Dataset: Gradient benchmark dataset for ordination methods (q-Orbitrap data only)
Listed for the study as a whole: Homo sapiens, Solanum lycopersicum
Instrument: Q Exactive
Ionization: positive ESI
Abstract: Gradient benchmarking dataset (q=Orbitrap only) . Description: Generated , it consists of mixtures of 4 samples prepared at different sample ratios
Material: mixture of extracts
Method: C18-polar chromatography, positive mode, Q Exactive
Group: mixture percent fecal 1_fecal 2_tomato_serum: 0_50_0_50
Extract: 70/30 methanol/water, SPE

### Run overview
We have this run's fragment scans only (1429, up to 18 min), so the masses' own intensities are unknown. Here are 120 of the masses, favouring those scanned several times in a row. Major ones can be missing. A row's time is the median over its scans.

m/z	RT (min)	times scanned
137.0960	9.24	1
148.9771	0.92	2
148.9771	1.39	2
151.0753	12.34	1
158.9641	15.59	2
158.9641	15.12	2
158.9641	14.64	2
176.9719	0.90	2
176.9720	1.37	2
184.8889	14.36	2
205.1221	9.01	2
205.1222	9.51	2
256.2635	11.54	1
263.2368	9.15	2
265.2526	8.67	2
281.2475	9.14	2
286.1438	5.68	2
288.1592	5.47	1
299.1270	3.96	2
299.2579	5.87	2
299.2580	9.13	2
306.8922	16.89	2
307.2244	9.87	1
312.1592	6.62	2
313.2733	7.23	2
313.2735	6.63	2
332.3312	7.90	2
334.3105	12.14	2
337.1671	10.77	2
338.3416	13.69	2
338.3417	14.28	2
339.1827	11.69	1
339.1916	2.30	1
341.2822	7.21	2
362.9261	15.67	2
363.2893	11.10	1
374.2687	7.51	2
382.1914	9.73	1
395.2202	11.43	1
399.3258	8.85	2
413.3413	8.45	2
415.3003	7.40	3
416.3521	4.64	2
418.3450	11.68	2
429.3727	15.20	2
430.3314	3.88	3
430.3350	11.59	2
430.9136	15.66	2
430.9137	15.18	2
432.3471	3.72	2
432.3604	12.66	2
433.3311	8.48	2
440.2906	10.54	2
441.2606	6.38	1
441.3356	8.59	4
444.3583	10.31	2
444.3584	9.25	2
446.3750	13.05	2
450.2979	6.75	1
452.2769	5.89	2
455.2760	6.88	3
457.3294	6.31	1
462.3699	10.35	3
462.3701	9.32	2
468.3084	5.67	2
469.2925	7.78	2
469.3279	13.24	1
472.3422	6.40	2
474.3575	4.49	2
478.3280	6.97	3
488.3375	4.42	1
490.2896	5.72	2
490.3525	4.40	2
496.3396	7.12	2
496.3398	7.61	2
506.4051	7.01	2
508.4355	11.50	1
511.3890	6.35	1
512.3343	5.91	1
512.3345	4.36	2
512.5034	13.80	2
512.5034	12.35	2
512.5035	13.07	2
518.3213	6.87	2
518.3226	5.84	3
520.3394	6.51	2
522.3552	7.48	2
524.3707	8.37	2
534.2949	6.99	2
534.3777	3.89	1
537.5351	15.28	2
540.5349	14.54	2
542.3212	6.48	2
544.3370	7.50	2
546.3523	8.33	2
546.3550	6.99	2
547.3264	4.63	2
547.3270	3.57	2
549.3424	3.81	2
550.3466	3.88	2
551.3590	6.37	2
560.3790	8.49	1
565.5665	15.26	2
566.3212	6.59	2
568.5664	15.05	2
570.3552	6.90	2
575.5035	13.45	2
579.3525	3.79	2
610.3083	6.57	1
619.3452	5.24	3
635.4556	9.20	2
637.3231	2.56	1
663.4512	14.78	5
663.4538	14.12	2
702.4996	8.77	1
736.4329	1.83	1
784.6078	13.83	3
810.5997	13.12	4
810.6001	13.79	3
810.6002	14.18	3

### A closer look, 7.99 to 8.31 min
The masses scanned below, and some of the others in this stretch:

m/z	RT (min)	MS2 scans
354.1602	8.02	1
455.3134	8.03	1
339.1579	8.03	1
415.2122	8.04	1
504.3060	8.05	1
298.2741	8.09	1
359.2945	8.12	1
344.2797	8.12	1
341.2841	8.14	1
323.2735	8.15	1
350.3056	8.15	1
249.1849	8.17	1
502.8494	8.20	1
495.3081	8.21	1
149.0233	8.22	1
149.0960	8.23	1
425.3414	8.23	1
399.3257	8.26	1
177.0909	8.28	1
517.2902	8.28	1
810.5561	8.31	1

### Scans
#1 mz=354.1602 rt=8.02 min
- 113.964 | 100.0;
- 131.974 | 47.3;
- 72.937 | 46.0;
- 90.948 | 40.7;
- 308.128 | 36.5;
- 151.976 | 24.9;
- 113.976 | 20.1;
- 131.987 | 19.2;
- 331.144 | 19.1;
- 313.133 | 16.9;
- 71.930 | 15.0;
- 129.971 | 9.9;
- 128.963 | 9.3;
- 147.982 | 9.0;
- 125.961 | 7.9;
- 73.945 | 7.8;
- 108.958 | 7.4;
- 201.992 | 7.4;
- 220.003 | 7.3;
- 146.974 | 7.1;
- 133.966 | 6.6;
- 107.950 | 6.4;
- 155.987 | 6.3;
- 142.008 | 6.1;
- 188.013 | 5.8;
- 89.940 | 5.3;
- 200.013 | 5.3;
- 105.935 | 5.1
Probably not a sample metabolite as such: iron adduct ion, FeC16H30N2O3+. (p = 0.75)

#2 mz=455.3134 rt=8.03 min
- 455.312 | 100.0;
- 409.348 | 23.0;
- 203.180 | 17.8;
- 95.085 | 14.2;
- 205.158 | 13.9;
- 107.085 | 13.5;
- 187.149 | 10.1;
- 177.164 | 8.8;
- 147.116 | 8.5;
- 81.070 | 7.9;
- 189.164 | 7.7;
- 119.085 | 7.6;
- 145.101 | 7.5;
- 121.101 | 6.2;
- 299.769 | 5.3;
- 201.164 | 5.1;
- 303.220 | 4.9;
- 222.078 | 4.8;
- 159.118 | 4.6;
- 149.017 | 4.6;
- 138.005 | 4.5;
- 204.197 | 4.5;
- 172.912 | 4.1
Tentative composition C27H44NaO4+. This ion alone may not settle the call. (p = 0.80)

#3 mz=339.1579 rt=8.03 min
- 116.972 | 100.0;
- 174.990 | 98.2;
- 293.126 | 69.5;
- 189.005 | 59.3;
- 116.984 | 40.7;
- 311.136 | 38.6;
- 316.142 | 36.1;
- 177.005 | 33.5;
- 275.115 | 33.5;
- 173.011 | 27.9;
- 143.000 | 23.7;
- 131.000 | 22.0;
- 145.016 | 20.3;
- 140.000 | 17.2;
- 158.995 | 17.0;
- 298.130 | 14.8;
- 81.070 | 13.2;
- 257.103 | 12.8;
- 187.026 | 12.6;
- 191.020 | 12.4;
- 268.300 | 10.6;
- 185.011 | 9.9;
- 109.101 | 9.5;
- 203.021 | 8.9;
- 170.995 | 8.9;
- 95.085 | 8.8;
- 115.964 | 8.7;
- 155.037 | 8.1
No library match. Formula: undetermined. By mass alone: 109.101 C8H13+, 95.085 C7H11+, 81.070 C6H9+.

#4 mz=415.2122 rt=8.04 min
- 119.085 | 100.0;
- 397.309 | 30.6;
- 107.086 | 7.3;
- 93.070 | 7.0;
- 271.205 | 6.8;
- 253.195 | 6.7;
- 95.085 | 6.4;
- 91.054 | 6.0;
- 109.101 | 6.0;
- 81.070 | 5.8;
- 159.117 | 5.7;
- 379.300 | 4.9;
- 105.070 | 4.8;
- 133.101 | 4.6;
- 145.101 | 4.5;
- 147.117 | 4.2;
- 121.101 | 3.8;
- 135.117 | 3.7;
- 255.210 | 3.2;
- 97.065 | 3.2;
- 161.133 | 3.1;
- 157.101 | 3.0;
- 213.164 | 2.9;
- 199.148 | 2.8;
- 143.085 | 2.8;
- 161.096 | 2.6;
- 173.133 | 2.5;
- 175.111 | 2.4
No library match. Formula: undetermined. By mass alone: 119.085 C9H11+, 107.086 C8H11+, 95.085 C7H11+, 93.070 C7H9+, 91.054 C7H7+.

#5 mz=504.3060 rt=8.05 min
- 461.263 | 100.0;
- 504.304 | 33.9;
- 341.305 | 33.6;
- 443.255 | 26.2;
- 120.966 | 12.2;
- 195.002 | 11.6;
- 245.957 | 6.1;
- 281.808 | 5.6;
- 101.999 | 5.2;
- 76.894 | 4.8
[M+Na]+ of LPE 18:0, C23H48NO7P; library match, given at the level the spectrum supports.

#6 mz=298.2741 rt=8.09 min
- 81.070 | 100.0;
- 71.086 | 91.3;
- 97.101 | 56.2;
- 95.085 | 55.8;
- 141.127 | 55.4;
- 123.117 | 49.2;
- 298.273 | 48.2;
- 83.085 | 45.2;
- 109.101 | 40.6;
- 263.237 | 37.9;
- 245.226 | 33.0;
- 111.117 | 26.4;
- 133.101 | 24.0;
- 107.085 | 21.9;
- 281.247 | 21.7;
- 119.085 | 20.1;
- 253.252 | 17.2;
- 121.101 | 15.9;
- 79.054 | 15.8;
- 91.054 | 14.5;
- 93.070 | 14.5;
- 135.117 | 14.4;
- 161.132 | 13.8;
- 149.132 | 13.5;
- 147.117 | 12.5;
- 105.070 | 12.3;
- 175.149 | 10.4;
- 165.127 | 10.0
Composition C18H36NO2+; not identified further. (p = 1.00)

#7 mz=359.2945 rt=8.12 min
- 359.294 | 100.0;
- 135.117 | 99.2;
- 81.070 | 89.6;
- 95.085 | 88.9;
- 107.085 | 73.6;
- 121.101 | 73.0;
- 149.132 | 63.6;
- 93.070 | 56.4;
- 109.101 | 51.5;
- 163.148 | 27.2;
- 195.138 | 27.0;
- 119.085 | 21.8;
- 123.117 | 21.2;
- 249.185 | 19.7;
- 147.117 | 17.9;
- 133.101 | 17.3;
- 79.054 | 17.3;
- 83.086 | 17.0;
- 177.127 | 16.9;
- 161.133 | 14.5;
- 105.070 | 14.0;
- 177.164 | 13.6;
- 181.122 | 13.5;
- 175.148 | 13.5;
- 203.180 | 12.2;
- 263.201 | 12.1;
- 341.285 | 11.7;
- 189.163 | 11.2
C24H40O3, seen as [M+H-H2O]+. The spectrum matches Lithocholic acid, CC(CCC(=O)O)C1CCC2C3CCC4CC(O)CCC4(C)C3CCC12C (MSI level 2).

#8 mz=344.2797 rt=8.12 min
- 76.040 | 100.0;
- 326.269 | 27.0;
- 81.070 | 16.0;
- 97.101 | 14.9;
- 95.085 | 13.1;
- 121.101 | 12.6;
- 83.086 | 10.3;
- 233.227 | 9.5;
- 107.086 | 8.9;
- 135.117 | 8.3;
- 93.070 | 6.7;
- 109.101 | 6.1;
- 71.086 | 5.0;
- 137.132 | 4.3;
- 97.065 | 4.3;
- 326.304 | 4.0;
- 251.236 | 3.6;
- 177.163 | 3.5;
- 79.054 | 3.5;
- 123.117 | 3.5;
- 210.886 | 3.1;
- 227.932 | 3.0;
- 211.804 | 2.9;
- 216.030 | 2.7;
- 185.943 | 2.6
Composition C19H38NO4+; not identified further. (p = 1.00)

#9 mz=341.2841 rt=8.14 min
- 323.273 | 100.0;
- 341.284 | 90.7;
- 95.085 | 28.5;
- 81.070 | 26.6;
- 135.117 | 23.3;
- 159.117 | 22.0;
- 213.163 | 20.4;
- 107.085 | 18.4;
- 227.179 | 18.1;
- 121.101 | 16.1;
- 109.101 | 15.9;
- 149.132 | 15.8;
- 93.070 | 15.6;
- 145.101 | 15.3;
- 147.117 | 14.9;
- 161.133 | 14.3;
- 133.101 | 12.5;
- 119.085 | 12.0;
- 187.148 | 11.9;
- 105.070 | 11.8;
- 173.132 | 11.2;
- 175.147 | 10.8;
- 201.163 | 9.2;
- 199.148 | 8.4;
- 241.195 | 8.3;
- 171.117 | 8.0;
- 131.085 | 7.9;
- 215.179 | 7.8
Appears at about the same time as scan 7, and together they fit one molecule, C24H40O3, as [M+H-H2O]+ there and [M+H-2H2O]+ here. So this ion is probably C24H37O+.
Structure candidates, most likely first: CC(CCC=O)C1CCC2C3CCC4CC(O)CCC4(C)C3=CCC12C as [M+H-H2O]+ 4%; CC(=O)CCCC1CCC2C3CC=C4CC(O)CCC4(C)C3CCC12C as [M+H-H2O]+ 3%; Lithocholic acid, CC(CCC(=O)O)C1CCC2C3CCC4CC(O)CCC4(C)C3CCC12C as [M+H-2H2O]+ 3%; none of these 90%

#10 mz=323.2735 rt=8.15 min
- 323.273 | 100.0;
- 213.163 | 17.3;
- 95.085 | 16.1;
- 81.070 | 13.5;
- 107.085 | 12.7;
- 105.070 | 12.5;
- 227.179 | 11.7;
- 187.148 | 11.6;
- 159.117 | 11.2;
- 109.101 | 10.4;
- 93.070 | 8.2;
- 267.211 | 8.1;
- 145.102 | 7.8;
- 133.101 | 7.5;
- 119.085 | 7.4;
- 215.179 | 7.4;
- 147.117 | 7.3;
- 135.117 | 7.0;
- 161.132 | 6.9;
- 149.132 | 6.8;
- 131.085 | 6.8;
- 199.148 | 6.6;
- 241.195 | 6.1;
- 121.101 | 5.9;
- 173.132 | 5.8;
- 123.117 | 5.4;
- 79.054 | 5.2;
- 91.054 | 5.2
Tentative composition C24H35+. (p = 0.89)

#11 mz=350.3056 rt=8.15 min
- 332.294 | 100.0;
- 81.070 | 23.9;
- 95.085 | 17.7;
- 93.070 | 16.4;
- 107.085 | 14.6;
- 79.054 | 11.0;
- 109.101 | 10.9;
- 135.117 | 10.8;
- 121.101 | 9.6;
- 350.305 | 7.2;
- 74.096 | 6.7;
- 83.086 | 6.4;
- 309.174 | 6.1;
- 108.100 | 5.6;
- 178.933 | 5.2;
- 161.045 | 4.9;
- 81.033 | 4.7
Composition C22H40NO2+; not identified further. (p = 1.00)

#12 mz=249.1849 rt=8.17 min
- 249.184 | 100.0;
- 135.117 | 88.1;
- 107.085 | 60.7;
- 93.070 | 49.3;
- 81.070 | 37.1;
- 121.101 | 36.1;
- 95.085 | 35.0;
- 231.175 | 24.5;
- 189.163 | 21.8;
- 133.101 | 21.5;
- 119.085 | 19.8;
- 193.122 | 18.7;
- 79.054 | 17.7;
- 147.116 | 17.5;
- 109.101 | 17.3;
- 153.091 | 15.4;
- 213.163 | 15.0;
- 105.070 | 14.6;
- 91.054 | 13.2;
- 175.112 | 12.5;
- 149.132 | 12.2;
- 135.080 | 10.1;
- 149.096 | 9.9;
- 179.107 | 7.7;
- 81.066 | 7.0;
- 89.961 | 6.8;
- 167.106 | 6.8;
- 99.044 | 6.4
Composition C16H25O2+; not identified further. (p = 1.00)

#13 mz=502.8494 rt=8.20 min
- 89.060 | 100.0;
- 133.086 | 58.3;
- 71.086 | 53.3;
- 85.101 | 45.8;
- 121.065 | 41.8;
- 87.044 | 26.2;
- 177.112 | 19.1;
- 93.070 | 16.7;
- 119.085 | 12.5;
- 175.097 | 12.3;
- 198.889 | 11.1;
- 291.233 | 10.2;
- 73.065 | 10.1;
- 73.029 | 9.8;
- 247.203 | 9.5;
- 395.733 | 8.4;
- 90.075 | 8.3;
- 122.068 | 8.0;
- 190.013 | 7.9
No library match. Formula: undetermined. By mass alone: 133.086 C6H13O3+, 121.065 C8H9O+, 89.060 C4H9O2+, 85.101 C6H13+, 71.086 C5H11+. Often a marker: 133.086 (polyethylene glycol unit), 89.060 (polyethylene glycol unit); isomers are possible.

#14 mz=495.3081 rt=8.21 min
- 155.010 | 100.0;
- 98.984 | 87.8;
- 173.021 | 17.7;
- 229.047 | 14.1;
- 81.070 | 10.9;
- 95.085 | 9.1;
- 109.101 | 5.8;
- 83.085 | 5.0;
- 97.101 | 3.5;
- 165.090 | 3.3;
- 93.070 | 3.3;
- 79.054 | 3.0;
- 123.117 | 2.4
Ion C24H48O8P+, likely [M+H]+ of C24H47O8P; structure open. (p = 0.99)

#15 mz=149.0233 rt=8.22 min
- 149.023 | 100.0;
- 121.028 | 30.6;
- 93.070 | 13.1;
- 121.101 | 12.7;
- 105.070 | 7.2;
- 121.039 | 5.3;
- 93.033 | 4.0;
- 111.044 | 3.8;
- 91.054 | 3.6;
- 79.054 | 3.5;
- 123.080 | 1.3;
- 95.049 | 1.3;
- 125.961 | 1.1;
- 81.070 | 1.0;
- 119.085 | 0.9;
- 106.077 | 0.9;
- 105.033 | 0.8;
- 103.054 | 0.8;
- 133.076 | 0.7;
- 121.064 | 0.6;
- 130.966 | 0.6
Composition C8H5O3+; not identified further.

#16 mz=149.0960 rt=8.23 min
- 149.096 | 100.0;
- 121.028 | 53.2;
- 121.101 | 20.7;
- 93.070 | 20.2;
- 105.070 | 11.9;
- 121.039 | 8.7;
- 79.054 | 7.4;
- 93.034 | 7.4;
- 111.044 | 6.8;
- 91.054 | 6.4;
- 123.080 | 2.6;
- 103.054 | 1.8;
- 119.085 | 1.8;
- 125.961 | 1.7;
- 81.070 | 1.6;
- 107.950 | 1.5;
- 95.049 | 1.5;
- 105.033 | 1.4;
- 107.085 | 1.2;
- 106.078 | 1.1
Composition C10H13O+; not identified further. (p = 1.00).
Structure candidates for C10H14O2 [M+H-H2O]+, most likely first: Perillic acid, C=C(C)C1CC=C(C(=O)O)CC1 27%; none of these 73%

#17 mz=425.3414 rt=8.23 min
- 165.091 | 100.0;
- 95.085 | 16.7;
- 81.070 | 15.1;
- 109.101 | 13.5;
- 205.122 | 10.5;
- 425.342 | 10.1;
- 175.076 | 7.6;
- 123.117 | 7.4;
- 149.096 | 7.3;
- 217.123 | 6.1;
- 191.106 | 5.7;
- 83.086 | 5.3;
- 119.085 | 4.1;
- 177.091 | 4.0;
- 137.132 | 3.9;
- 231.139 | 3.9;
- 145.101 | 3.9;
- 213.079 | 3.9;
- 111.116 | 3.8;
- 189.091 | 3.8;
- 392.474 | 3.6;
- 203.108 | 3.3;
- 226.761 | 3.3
Tentatively alpha-Tocotrienol, CC(C)=CCCC(C)=CCCC(C)=CCCC1(C)CCc2c(C)c(O)c(C)c(C)c2O1 or a related isomer (C29H44O2, [M+H]+). (p = 0.52).
Structure candidates for C29H44O2 [M+H]+, most likely first: alpha-Tocotrienol, CC(C)=CCCC(C)=CCCC(C)=CCCC1(C)CCc2c(C)c(O)c(C)c(C)c2O1 30%; C=C(CCC=C(C)CCC=C(C)CCC=C(C)C)CCc1c(C)c(O)c(C)c(C)c1O 9%; CCC(C)=CCCC(C)=CCCC(C)=CCCC1CCc2c(C)c(O)c(C)c(C)c2O1 4%; none of these 57%

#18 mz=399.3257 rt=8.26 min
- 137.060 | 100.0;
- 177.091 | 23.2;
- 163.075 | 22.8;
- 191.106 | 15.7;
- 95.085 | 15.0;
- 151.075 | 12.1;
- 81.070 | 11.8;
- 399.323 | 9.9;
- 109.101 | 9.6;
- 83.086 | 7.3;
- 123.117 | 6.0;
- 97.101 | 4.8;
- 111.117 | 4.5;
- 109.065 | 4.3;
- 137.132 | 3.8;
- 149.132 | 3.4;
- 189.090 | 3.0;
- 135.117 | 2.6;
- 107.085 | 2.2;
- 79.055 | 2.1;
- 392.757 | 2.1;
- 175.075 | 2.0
Composition C27H43O2+; not identified further. (p = 0.99)

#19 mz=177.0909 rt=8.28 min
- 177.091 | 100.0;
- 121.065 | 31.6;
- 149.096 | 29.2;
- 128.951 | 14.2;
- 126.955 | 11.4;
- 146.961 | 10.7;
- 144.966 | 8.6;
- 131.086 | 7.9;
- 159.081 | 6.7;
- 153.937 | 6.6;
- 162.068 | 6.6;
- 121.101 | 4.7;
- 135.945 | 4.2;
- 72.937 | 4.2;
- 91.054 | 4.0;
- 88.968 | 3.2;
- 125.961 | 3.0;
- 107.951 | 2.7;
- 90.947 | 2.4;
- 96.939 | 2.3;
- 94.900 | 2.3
Composition C11H13O2+; not identified further. May be an in-source fragment. (p = 0.99)

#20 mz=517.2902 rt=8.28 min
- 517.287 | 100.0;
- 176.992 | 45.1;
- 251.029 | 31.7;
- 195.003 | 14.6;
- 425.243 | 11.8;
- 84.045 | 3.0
Comes out with scan 14, and together they fit one molecule, C24H47O8P, as [M+H]+ there and [M+Na]+ here. That would make the ion C24H47NaO8P+.

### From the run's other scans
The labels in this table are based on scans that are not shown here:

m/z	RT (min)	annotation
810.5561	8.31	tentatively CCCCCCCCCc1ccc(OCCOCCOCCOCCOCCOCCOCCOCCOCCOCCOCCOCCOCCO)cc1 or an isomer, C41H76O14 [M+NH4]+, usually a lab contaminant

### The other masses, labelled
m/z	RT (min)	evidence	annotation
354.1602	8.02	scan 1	probably an iron adduct ion
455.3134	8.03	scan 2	tentatively C27H44NaO4+
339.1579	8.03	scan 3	no label
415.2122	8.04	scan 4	no label
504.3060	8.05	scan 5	putatively LPE 18:0, C23H48NO7P [M+Na]+
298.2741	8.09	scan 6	C18H36NO2+
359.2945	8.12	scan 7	putatively Lithocholic acid, C24H40O3 [M+H-H2O]+
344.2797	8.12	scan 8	C19H38NO4+
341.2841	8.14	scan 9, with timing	probably [M+H-2H2O]+ of the molecule that gives 359.2945 (putatively Lithocholic acid)
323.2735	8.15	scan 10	tentatively C24H35+
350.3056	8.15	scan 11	C22H40NO2+
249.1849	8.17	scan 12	C16H25O2+
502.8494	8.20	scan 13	no label
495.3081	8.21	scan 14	probably C24H47O8P [M+H]+
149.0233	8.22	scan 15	probably C8H5O3+
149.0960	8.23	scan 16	C10H13O+
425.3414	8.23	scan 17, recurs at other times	tentatively alpha-Tocotrienol or an isomer, C29H44O2 [M+H]+ (perhaps background, or a peak's tail)
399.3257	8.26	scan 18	C27H43O2+
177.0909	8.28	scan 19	C11H13O2+
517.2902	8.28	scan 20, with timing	probably [M+Na]+ of the molecule that gives 495.3081 (C24H47O8P)

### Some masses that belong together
- At 8.12 min, 2 masses probably come from one molecule, putatively Lithocholic acid (C24H40O3): 359.2945 [M+H-H2O]+ and 341.2841 [M+H-2H2O]+.
- At 8.21 min, 2 masses probably come from one molecule, C24H47O8P: 495.3081 [M+H]+ and 517.2902 [M+Na]+.